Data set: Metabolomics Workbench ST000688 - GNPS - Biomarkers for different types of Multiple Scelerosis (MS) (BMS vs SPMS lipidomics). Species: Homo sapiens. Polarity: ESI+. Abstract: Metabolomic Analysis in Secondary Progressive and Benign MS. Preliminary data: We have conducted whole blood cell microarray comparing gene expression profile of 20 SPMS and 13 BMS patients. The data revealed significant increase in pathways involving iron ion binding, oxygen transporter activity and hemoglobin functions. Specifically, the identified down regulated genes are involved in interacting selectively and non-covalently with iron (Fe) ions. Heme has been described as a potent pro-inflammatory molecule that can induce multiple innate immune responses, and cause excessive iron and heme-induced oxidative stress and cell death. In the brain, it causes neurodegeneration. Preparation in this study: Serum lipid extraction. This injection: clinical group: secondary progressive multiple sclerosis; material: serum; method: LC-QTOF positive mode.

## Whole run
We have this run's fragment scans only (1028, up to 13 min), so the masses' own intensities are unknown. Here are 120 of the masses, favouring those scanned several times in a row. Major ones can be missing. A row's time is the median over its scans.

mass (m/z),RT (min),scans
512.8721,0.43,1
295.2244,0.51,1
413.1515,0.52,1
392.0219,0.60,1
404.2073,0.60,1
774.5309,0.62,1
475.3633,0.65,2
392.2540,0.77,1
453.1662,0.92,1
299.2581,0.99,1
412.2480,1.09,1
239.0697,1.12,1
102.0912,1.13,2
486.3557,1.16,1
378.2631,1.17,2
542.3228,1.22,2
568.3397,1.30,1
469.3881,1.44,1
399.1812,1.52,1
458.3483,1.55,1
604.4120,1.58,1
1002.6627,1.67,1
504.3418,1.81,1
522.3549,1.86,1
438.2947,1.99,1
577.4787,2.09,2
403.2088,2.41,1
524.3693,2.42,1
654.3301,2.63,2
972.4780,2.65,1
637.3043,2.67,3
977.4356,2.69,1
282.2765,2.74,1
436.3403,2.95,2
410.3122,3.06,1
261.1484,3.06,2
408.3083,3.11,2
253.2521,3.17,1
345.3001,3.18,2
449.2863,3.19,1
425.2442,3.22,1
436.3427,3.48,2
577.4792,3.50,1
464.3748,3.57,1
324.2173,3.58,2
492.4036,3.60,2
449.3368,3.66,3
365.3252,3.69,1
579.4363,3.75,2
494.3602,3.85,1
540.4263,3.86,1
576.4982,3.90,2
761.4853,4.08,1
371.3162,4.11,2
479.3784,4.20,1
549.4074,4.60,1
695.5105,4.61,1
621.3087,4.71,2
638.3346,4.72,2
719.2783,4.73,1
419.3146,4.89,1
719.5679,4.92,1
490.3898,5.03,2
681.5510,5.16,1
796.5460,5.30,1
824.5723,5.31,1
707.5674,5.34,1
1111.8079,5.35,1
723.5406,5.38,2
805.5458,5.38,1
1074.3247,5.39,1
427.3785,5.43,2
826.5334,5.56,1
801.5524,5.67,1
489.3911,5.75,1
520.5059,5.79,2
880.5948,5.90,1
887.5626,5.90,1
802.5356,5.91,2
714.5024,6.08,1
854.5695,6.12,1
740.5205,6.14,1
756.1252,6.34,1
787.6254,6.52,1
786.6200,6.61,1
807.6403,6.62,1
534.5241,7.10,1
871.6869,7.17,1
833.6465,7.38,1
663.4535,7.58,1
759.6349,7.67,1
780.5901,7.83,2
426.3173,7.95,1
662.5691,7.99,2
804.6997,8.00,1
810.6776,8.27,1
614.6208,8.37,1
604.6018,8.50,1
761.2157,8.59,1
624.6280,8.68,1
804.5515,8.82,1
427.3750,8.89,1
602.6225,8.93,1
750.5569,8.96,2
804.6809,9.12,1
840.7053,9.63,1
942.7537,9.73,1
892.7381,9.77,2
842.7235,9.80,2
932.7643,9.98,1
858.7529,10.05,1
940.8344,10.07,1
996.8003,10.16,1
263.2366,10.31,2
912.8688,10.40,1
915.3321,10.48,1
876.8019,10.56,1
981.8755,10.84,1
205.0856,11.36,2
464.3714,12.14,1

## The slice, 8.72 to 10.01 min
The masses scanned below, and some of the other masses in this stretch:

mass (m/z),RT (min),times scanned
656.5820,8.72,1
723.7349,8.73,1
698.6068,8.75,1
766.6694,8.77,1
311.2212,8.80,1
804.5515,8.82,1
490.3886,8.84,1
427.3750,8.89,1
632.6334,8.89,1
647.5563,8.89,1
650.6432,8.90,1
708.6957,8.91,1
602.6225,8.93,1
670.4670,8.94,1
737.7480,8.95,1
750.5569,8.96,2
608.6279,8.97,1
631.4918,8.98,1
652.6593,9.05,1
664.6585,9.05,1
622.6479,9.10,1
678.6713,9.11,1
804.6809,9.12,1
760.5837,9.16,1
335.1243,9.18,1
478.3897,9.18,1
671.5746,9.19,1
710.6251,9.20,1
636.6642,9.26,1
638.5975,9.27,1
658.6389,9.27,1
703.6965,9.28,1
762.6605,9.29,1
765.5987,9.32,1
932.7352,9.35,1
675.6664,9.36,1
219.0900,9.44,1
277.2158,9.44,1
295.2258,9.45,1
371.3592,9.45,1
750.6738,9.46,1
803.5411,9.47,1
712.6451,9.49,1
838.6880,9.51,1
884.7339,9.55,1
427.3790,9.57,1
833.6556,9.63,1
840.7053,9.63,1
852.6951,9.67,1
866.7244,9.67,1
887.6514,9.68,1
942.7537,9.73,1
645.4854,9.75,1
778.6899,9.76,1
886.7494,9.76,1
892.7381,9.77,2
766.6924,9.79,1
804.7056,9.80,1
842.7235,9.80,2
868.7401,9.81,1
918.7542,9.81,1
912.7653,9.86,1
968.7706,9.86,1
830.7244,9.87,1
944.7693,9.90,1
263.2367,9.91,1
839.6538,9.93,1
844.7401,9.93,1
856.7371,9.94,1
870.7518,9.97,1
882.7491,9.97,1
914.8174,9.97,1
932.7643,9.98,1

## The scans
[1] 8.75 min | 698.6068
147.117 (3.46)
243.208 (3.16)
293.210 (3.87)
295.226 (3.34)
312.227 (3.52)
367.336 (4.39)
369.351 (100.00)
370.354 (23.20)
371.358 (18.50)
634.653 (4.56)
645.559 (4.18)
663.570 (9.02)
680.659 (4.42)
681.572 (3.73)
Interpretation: Ion C45H80NO4+, likely [M+NH4]+ of C45H76O4; structure open. Class: Steroids and steroid derivatives.
Annotated peaks: 367.336 = C27H43+; 369.351 = C27H45+; 645.559 = C45H73O2+; 663.570 = C45H75O3+

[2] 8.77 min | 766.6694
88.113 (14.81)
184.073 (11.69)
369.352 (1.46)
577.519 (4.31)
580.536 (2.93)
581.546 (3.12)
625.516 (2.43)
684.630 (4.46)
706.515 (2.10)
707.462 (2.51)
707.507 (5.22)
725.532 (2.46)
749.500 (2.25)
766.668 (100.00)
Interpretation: Fragments with one fitting formula: 88.113 C5H14N+. No confident formula. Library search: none.

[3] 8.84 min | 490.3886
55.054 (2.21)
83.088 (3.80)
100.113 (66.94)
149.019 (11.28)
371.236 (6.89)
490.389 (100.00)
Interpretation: Ion C30H52NO4+, likely [M+H]+ of C30H51NO4; structure open. Class: Steroids and steroid derivatives.
Annotated peaks: 100.113 = C6H14N+; 490.389 = C30H52NO4+ (precursor)

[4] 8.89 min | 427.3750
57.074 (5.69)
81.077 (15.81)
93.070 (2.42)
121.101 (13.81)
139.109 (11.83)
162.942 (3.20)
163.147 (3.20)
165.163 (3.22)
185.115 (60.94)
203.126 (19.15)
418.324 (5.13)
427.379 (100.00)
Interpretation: Fragments with one fitting formula: 165.163 C12H21+, 121.101 C9H13+. No confident formula. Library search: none.

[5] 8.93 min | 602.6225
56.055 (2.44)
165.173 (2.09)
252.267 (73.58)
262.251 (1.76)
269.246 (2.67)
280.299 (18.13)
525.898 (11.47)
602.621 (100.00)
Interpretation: Candidate ion formulas, none certain: C41H80NO+, score 0.63. Assuming C41H80NO+: fragments: 280.299 C19H38N+, 252.267 C17H34N+. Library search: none.

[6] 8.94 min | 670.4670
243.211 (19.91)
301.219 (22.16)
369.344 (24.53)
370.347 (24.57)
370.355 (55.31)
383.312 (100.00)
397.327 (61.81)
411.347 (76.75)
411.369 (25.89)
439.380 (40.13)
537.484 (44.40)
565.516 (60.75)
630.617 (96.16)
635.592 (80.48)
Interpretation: Tentative composition C40H64NO7+. The call may need more than this one scan.

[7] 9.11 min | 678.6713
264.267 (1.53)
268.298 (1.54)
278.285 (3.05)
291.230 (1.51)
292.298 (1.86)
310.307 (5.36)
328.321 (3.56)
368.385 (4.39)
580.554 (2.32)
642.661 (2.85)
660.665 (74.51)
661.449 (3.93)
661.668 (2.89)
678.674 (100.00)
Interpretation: Ion C44H88NO3+, likely [M+H]+ of C44H87NO3; structure open. Class: Sphingolipids.
Annotated peaks: 278.285 = C19H36N+; 328.321 = C20H42NO2+; 660.665 = C44H86NO2+; 678.674 = C44H88NO3+ (precursor)

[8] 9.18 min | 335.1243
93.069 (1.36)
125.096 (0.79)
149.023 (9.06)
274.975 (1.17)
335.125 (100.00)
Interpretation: Likely Benzyl butyl phthalate, CCCCOC(=O)c1ccccc1C(=O)OCc1ccccc1 or a close isomer (C19H20O4, [M+Na]+). Class: Benzene and substituted derivatives. Another ion of the same compound would help confirm this.
Annotated peaks: 93.069 = C7H9+; 125.096 = C8H13O+; 149.023 = C8H5O3+; 335.125 = C19H20NaO4+ (precursor)

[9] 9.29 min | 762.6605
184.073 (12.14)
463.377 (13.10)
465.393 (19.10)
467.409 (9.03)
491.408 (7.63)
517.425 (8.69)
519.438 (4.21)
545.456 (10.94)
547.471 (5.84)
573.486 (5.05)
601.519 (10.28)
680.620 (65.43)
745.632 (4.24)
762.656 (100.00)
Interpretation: Composition C47H88NO6+; not identified further. Class: Glycerolipids.
Annotated peaks: 463.377 = C29H51O4+; 465.393 = C29H53O4+; 467.409 = C29H55O4+; 491.408 = C31H55O4+; 517.425 = C33H57O4+; 519.438 = C33H59O4+; 545.456 = C35H61O4+; 547.471 = C35H63O4+; 573.486 = C37H65O4+; 601.519 = C39H69O4+; 680.620 = C42H82NO5+; 745.632 = C47H85O6+; 762.656 = C47H88NO6+ (precursor)

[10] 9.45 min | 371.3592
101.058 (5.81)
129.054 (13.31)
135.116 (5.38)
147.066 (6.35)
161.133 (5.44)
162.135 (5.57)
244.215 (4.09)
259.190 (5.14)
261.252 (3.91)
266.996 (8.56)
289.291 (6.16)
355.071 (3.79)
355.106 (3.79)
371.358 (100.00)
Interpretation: Fragments with one fitting formula: 161.133 C12H17+, 135.116 C10H15+. No confident formula. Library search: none.

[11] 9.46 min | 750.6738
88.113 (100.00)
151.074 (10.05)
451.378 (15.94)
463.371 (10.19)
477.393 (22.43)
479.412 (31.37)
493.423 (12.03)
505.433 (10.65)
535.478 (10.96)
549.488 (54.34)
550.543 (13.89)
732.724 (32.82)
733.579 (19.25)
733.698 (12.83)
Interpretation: Fragments with one fitting formula: 88.113 C5H14N+. No confident formula. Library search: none.

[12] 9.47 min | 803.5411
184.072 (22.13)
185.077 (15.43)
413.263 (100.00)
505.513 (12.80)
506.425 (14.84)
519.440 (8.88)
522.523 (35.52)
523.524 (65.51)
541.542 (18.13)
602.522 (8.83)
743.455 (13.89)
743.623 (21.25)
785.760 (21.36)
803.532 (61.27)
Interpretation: Tentative composition C48H76NaO8+.
Annotated peaks: 185.077 = C7H14NaO4+; 413.263 = C24H38NaO4+

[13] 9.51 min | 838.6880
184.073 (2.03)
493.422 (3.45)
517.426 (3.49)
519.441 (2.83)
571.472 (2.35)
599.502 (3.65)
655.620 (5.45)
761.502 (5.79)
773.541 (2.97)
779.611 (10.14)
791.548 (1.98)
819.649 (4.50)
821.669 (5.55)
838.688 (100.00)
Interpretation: triacylglycerol; TG 50:7; C53H88O6; [M+NH4]+.
Annotated peaks: 493.422 = C31H57O4+; 517.426 = C33H57O4+; 519.441 = C33H59O4+; 571.472 = C37H63O4+; 599.502 = C39H67O4+; 821.669 = C53H89O6+; 838.688 = C53H92NO6+ (precursor)

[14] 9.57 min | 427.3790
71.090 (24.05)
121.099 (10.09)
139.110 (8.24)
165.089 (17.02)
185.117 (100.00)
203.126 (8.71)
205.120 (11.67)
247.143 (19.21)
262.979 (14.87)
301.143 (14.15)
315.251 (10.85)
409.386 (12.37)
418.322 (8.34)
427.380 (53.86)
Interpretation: Ion C26H51O4+, likely [M+H]+ of C26H50O4; structure open.

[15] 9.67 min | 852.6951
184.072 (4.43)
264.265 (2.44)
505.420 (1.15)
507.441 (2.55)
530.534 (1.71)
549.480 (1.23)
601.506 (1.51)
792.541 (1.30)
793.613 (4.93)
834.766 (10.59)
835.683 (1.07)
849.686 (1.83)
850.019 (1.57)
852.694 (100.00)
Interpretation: Tentative composition C47H96N3NaO6P+. Another ion of the same compound would help confirm this.
Annotated peaks: 184.072 = C7H10N3O3+; 264.265 = C16H35NNa+; 530.534 = C33H69N3Na+; 793.613 = C44H87N2NaO6P+; 852.694 = C47H96N3NaO6P+ (precursor)

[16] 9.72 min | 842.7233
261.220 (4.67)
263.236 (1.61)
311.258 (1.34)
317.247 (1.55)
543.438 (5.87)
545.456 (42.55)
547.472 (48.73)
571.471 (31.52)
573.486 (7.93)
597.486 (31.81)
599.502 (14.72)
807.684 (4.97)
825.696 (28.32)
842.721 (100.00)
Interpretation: Level 3: TG 50:5 | C53H92O6 | [M+NH4]+.
Annotated peaks: 261.220 = C18H29O+; 543.438 = C35H59O4+; 545.456 = C35H61O4+; 547.472 = C35H63O4+; 571.471 = C37H63O4+; 573.486 = C37H65O4+; 597.486 = C39H65O4+; 599.502 = C39H67O4+; 807.684 = C53H91O5+; 825.696 = C53H93O6+; 842.721 = C53H96NO6+ (precursor)

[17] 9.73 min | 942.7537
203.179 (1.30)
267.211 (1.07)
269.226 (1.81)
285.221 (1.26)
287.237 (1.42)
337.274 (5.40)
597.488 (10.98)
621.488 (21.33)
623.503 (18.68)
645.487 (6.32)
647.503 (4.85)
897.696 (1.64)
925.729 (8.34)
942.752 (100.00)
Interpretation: Lipid: TG 58:11 (C61H96O6, [M+NH4]+).
Annotated peaks: 203.179 = C15H23+; 267.211 = C20H27+; 269.226 = C20H29+; 285.221 = C20H29O+; 287.237 = C20H31O+; 337.274 = C21H37O3+; 597.488 = C39H65O4+; 621.488 = C41H65O4+; 623.503 = C41H67O4+; 645.487 = C43H65O4+; 647.503 = C43H67O4+; 897.696 = C59H93O6+; 925.729 = C61H97O6+; 942.752 = C61H100NO6+ (precursor)

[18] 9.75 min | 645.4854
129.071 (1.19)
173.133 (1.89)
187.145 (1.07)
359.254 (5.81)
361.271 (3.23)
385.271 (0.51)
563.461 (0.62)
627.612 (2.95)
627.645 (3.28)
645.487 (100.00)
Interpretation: Fragments with one fitting formula: 173.133 C13H17+, 129.071 C10H9+. No confident formula. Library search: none.

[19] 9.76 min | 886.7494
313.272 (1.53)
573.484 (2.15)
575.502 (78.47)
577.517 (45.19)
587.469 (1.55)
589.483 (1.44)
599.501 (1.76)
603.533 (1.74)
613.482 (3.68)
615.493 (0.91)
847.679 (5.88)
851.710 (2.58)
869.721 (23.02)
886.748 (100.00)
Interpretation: Tentative composition C55H100NO7+.
Annotated peaks: 575.502 = C37H67O4+; 577.517 = C37H69O4+; 613.482 = C39H65O5+; 869.721 = C55H97O7+; 886.748 = C55H100NO7+ (precursor)

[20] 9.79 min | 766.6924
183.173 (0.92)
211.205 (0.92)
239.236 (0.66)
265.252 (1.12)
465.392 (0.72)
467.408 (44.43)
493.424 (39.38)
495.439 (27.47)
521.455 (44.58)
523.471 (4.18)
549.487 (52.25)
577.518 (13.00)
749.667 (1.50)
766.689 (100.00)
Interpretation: triacylglycerol; TG 44:1; C47H88O6; [M+NH4]+.
Annotated peaks: 467.408 = C29H55O4+; 493.424 = C31H57O4+; 495.439 = C31H59O4+; 521.455 = C33H61O4+; 523.471 = C33H63O4+; 549.487 = C35H65O4+; 577.518 = C37H69O4+; 766.689 = C47H92NO6+ (precursor)

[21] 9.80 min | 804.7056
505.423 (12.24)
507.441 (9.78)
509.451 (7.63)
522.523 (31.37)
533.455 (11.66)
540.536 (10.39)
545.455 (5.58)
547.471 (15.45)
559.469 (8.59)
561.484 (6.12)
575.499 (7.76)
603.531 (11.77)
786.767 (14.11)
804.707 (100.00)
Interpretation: Composition C50H94NO6+; not identified further. Class: Glycerolipids.
Annotated peaks: 505.423 = C32H57O4+; 507.441 = C32H59O4+; 522.523 = C34H68NO2+; 533.455 = C34H61O4+; 540.536 = C34H70NO3+; 545.455 = C35H61O4+; 547.471 = C35H63O4+; 559.469 = C36H63O4+; 561.484 = C36H65O4+; 575.499 = C37H67O4+; 603.531 = C39H71O4+; 804.707 = C50H94NO6+ (precursor)

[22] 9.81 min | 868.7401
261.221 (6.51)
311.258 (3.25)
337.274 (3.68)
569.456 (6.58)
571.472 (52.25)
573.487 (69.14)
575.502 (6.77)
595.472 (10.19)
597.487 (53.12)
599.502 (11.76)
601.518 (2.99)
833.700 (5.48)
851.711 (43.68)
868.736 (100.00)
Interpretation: [M+NH4]+ of TG 52:6, C55H94O6 (rule-based lipid annotation).
Annotated peaks: 261.221 = C18H29O+; 311.258 = C19H35O3+; 337.274 = C21H37O3+; 569.456 = C37H61O4+; 571.472 = C37H63O4+; 573.487 = C37H65O4+; 575.502 = C37H67O4+; 595.472 = C39H63O4+; 597.487 = C39H65O4+; 599.502 = C39H67O4+; 601.518 = C39H69O4+; 833.700 = C55H93O5+; 851.711 = C55H95O6+; 868.736 = C55H98NO6+ (precursor)

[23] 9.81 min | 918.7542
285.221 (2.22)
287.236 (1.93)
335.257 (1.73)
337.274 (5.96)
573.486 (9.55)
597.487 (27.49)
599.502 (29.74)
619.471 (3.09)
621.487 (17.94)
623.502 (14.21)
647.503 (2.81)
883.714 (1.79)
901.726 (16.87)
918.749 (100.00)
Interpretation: triacylglycerol; TG 56:9; C59H96O6; [M+NH4]+.
Annotated peaks: 285.221 = C20H29O+; 287.236 = C20H31O+; 335.257 = C21H35O3+; 337.274 = C21H37O3+; 573.486 = C37H65O4+; 597.487 = C39H65O4+; 599.502 = C39H67O4+; 619.471 = C41H63O4+; 621.487 = C41H65O4+; 623.502 = C41H67O4+; 647.503 = C43H67O4+; 883.714 = C59H95O5+; 901.726 = C59H97O6+; 918.749 = C59H100NO6+ (precursor)

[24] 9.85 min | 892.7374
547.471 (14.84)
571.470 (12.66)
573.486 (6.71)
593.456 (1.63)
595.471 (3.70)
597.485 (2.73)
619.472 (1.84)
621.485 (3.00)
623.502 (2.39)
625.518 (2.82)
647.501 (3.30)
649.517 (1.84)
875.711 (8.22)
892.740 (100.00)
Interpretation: [M+NH4]+ of TG 54:8, C57H94O6 (rule-based lipid annotation).
Annotated peaks: 547.471 = C35H63O4+; 571.470 = C37H63O4+; 573.486 = C37H65O4+; 593.456 = C39H61O4+; 595.471 = C39H63O4+; 597.485 = C39H65O4+; 619.472 = C41H63O4+; 621.485 = C41H65O4+; 623.502 = C41H67O4+; 625.518 = C41H69O4+; 647.501 = C43H67O4+; 649.517 = C43H69O4+; 875.711 = C57H95O6+; 892.740 = C57H98NO6+ (precursor)

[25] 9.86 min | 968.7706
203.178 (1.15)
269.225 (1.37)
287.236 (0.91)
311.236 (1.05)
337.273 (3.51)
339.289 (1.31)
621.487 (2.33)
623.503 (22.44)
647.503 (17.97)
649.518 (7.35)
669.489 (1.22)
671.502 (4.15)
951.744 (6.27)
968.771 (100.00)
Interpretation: Lipid: TG 60:12 (C63H98O6, [M+NH4]+). Only the total of carbons and double bonds is known.
Annotated peaks: 203.178 = C15H23+; 269.225 = C20H29+; 287.236 = C20H31O+; 311.236 = C22H31O+; 337.273 = C21H37O3+; 339.289 = C21H39O3+; 621.487 = C41H65O4+; 623.503 = C41H67O4+; 647.503 = C43H67O4+; 649.518 = C43H69O4+; 669.489 = C45H65O4+; 671.502 = C45H67O4+; 951.744 = C63H99O6+; 968.771 = C63H102NO6+ (precursor)

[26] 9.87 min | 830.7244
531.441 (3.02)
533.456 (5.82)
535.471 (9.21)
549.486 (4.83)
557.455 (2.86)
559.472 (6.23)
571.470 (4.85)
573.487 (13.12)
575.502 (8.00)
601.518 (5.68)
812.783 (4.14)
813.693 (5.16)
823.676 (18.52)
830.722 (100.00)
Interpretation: [M+NH4]+ of TG 49:4, C52H92O6 (rule-based lipid annotation).
Annotated peaks: 531.441 = C34H59O4+; 533.456 = C34H61O4+; 535.471 = C34H63O4+; 549.486 = C35H65O4+; 557.455 = C36H61O4+; 559.472 = C36H63O4+; 571.470 = C37H63O4+; 573.487 = C37H65O4+; 575.502 = C37H67O4+; 601.518 = C39H69O4+; 813.693 = C52H93O6+; 830.722 = C52H96NO6+ (precursor)

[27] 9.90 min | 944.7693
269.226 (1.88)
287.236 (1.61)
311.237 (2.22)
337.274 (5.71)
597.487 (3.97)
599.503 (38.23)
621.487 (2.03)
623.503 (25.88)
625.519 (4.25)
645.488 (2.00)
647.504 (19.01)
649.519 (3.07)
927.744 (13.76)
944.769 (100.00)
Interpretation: Lipid: TG 58:10 (C61H98O6, [M+NH4]+). Only the total of carbons and double bonds is known.
Annotated peaks: 269.226 = C20H29+; 287.236 = C20H31O+; 311.237 = C22H31O+; 337.274 = C21H37O3+; 597.487 = C39H65O4+; 599.503 = C39H67O4+; 621.487 = C41H65O4+; 623.503 = C41H67O4+; 625.519 = C41H69O4+; 645.488 = C43H65O4+; 647.504 = C43H67O4+; 649.519 = C43H69O4+; 927.744 = C61H99O6+; 944.769 = C61H102NO6+ (precursor)

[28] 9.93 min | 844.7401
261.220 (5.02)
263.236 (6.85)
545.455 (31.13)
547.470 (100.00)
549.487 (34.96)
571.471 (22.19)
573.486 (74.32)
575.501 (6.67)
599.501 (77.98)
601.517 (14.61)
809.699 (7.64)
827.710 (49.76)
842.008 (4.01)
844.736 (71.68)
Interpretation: Lipid: TG 50:4 (C53H94O6, [M+NH4]+).
Annotated peaks: 261.220 = C18H29O+; 263.236 = C18H31O+; 545.455 = C35H61O4+; 547.470 = C35H63O4+; 549.487 = C35H65O4+; 571.471 = C37H63O4+; 573.486 = C37H65O4+; 575.501 = C37H67O4+; 599.501 = C39H67O4+; 601.517 = C39H69O4+; 809.699 = C53H93O5+; 827.710 = C53H95O6+; 844.736 = C53H98NO6+ (precursor)

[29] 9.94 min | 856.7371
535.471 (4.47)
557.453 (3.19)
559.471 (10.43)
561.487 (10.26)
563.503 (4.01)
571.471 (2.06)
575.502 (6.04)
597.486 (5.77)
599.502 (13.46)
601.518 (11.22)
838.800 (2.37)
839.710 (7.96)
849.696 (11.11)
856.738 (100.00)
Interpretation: [M+NH4]+ of TG 51:5, C54H94O6 (rule-based lipid annotation).
Annotated peaks: 535.471 = C34H63O4+; 557.453 = C36H61O4+; 559.471 = C36H63O4+; 561.487 = C36H65O4+; 563.503 = C36H67O4+; 571.471 = C37H63O4+; 575.502 = C37H67O4+; 597.486 = C39H65O4+; 599.502 = C39H67O4+; 601.518 = C39H69O4+; 839.710 = C54H95O6+; 856.738 = C54H98NO6+ (precursor)

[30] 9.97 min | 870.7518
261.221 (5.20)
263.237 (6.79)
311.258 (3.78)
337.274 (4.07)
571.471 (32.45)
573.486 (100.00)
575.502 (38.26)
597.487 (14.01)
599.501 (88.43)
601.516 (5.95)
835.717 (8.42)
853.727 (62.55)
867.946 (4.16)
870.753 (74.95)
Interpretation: Lipid: TG 52:5 (C55H96O6, [M+NH4]+).
Annotated peaks: 261.221 = C18H29O+; 263.237 = C18H31O+; 337.274 = C21H37O3+; 571.471 = C37H63O4+; 573.486 = C37H65O4+; 575.502 = C37H67O4+; 597.487 = C39H65O4+; 599.501 = C39H67O4+; 601.516 = C39H69O4+; 835.717 = C55H95O5+; 853.727 = C55H97O6+; 870.753 = C55H100NO6+ (precursor)

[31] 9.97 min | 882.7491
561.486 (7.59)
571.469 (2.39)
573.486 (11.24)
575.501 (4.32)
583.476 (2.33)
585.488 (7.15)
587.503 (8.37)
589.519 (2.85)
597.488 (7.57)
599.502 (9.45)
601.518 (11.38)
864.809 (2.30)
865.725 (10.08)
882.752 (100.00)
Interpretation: Composition C56H100NO6+; not identified further. Class: Glycerolipids.
Annotated peaks: 561.486 = C36H65O4+; 571.469 = C37H63O4+; 573.486 = C37H65O4+; 575.501 = C37H67O4+; 585.488 = C38H65O4+; 587.503 = C38H67O4+; 589.519 = C38H69O4+; 597.488 = C39H65O4+; 599.502 = C39H67O4+; 601.518 = C39H69O4+; 865.725 = C56H97O6+; 882.752 = C56H100NO6+ (precursor)

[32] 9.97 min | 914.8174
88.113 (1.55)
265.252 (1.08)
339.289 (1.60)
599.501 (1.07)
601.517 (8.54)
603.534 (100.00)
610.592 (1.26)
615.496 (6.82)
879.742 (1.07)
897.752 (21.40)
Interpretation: Ion C58H108NO6+, likely [M+NH4]+ of C58H104O6; structure open. Class: Glycerolipids.
Annotated peaks: 601.517 = C39H69O4+; 603.534 = C39H71O4+; 615.496 = C39H67O5+

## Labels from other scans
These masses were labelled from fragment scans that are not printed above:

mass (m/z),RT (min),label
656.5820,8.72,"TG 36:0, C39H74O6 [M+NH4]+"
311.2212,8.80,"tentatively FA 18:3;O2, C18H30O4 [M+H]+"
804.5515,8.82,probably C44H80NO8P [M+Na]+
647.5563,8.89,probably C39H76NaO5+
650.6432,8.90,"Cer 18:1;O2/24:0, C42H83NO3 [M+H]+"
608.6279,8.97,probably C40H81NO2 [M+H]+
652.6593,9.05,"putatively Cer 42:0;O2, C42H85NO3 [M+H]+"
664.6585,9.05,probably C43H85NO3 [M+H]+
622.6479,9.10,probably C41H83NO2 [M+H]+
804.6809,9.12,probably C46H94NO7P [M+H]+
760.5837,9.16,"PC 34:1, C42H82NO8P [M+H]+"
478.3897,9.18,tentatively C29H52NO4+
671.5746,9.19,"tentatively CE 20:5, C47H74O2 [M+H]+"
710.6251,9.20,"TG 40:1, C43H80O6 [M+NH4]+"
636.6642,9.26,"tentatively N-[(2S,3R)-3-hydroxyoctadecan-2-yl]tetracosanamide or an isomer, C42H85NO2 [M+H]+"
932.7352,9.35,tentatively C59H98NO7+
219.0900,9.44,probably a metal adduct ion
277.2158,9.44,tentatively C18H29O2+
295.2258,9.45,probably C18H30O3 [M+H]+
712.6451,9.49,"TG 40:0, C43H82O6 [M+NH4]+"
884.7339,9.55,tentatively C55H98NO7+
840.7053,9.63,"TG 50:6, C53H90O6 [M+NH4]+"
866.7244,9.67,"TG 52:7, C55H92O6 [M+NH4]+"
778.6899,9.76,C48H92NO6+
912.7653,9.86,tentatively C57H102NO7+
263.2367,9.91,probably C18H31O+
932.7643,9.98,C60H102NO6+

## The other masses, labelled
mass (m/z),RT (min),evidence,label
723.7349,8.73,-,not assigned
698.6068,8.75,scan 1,probably C45H76O4 [M+NH4]+
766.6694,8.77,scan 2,not assigned
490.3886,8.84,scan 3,probably C30H51NO4 [M+H]+
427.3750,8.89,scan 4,not assigned
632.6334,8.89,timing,probably [M+H-H2O]+ of the molecule that gives 650.6432 (Cer 18:1;O2/24:0)
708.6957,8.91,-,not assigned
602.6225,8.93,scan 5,not assigned
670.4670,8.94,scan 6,tentatively C40H64NO7+
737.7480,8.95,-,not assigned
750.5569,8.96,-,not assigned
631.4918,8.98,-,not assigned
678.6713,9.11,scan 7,probably C44H87NO3 [M+H]+
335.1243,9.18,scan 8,"likely Benzyl butyl phthalate or an isomer, C19H20O4 [M+Na]+, usually a lab contaminant"
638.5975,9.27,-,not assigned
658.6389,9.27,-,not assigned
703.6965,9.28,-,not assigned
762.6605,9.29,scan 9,C47H88NO6+
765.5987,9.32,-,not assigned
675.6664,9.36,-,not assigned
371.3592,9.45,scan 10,not assigned
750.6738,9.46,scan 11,not assigned
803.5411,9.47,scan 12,tentatively C48H76NaO8+
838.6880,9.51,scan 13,"TG 50:7, C53H88O6 [M+NH4]+"
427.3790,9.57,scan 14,probably C26H50O4 [M+H]+
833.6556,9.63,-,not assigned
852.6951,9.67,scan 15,tentatively C47H96N3NaO6P+
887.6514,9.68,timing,probably [M+K]+ of the molecule that gives 866.7244 (TG 52:7)
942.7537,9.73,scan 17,"TG 58:11, C61H96O6 [M+NH4]+"
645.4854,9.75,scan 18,not assigned
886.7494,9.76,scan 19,tentatively C55H100NO7+
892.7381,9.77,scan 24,"TG 54:8, C57H94O6 [M+NH4]+"
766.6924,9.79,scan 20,"TG 44:1, C47H88O6 [M+NH4]+"
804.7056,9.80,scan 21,C50H94NO6+
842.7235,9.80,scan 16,"TG 50:5, C53H92O6 [M+NH4]+"
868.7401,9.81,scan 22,"TG 52:6, C55H94O6 [M+NH4]+"
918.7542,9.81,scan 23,"TG 56:9, C59H96O6 [M+NH4]+"
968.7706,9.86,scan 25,"TG 60:12, C63H98O6 [M+NH4]+"
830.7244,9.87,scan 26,"TG 49:4, C52H92O6 [M+NH4]+"
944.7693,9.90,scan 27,"TG 58:10, C61H98O6 [M+NH4]+"
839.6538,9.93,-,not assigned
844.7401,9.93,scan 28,"TG 50:4, C53H94O6 [M+NH4]+"
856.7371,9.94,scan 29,"TG 51:5, C54H94O6 [M+NH4]+"
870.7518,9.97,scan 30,"TG 52:5, C55H96O6 [M+NH4]+"
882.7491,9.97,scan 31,C56H100NO6+
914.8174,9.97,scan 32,probably C58H104O6 [M+NH4]+

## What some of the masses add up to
- At 8.90 min, 2 masses probably come from one molecule, Cer 18:1;O2/24:0 (C42H83NO3): 650.6432 [M+H]+ and 632.6334 [M+H-H2O]+.
- At 9.67 min, 2 masses probably come from one molecule, TG 52:7 (C55H92O6): 866.7244 [M+NH4]+ and 887.6514 [M+K]+.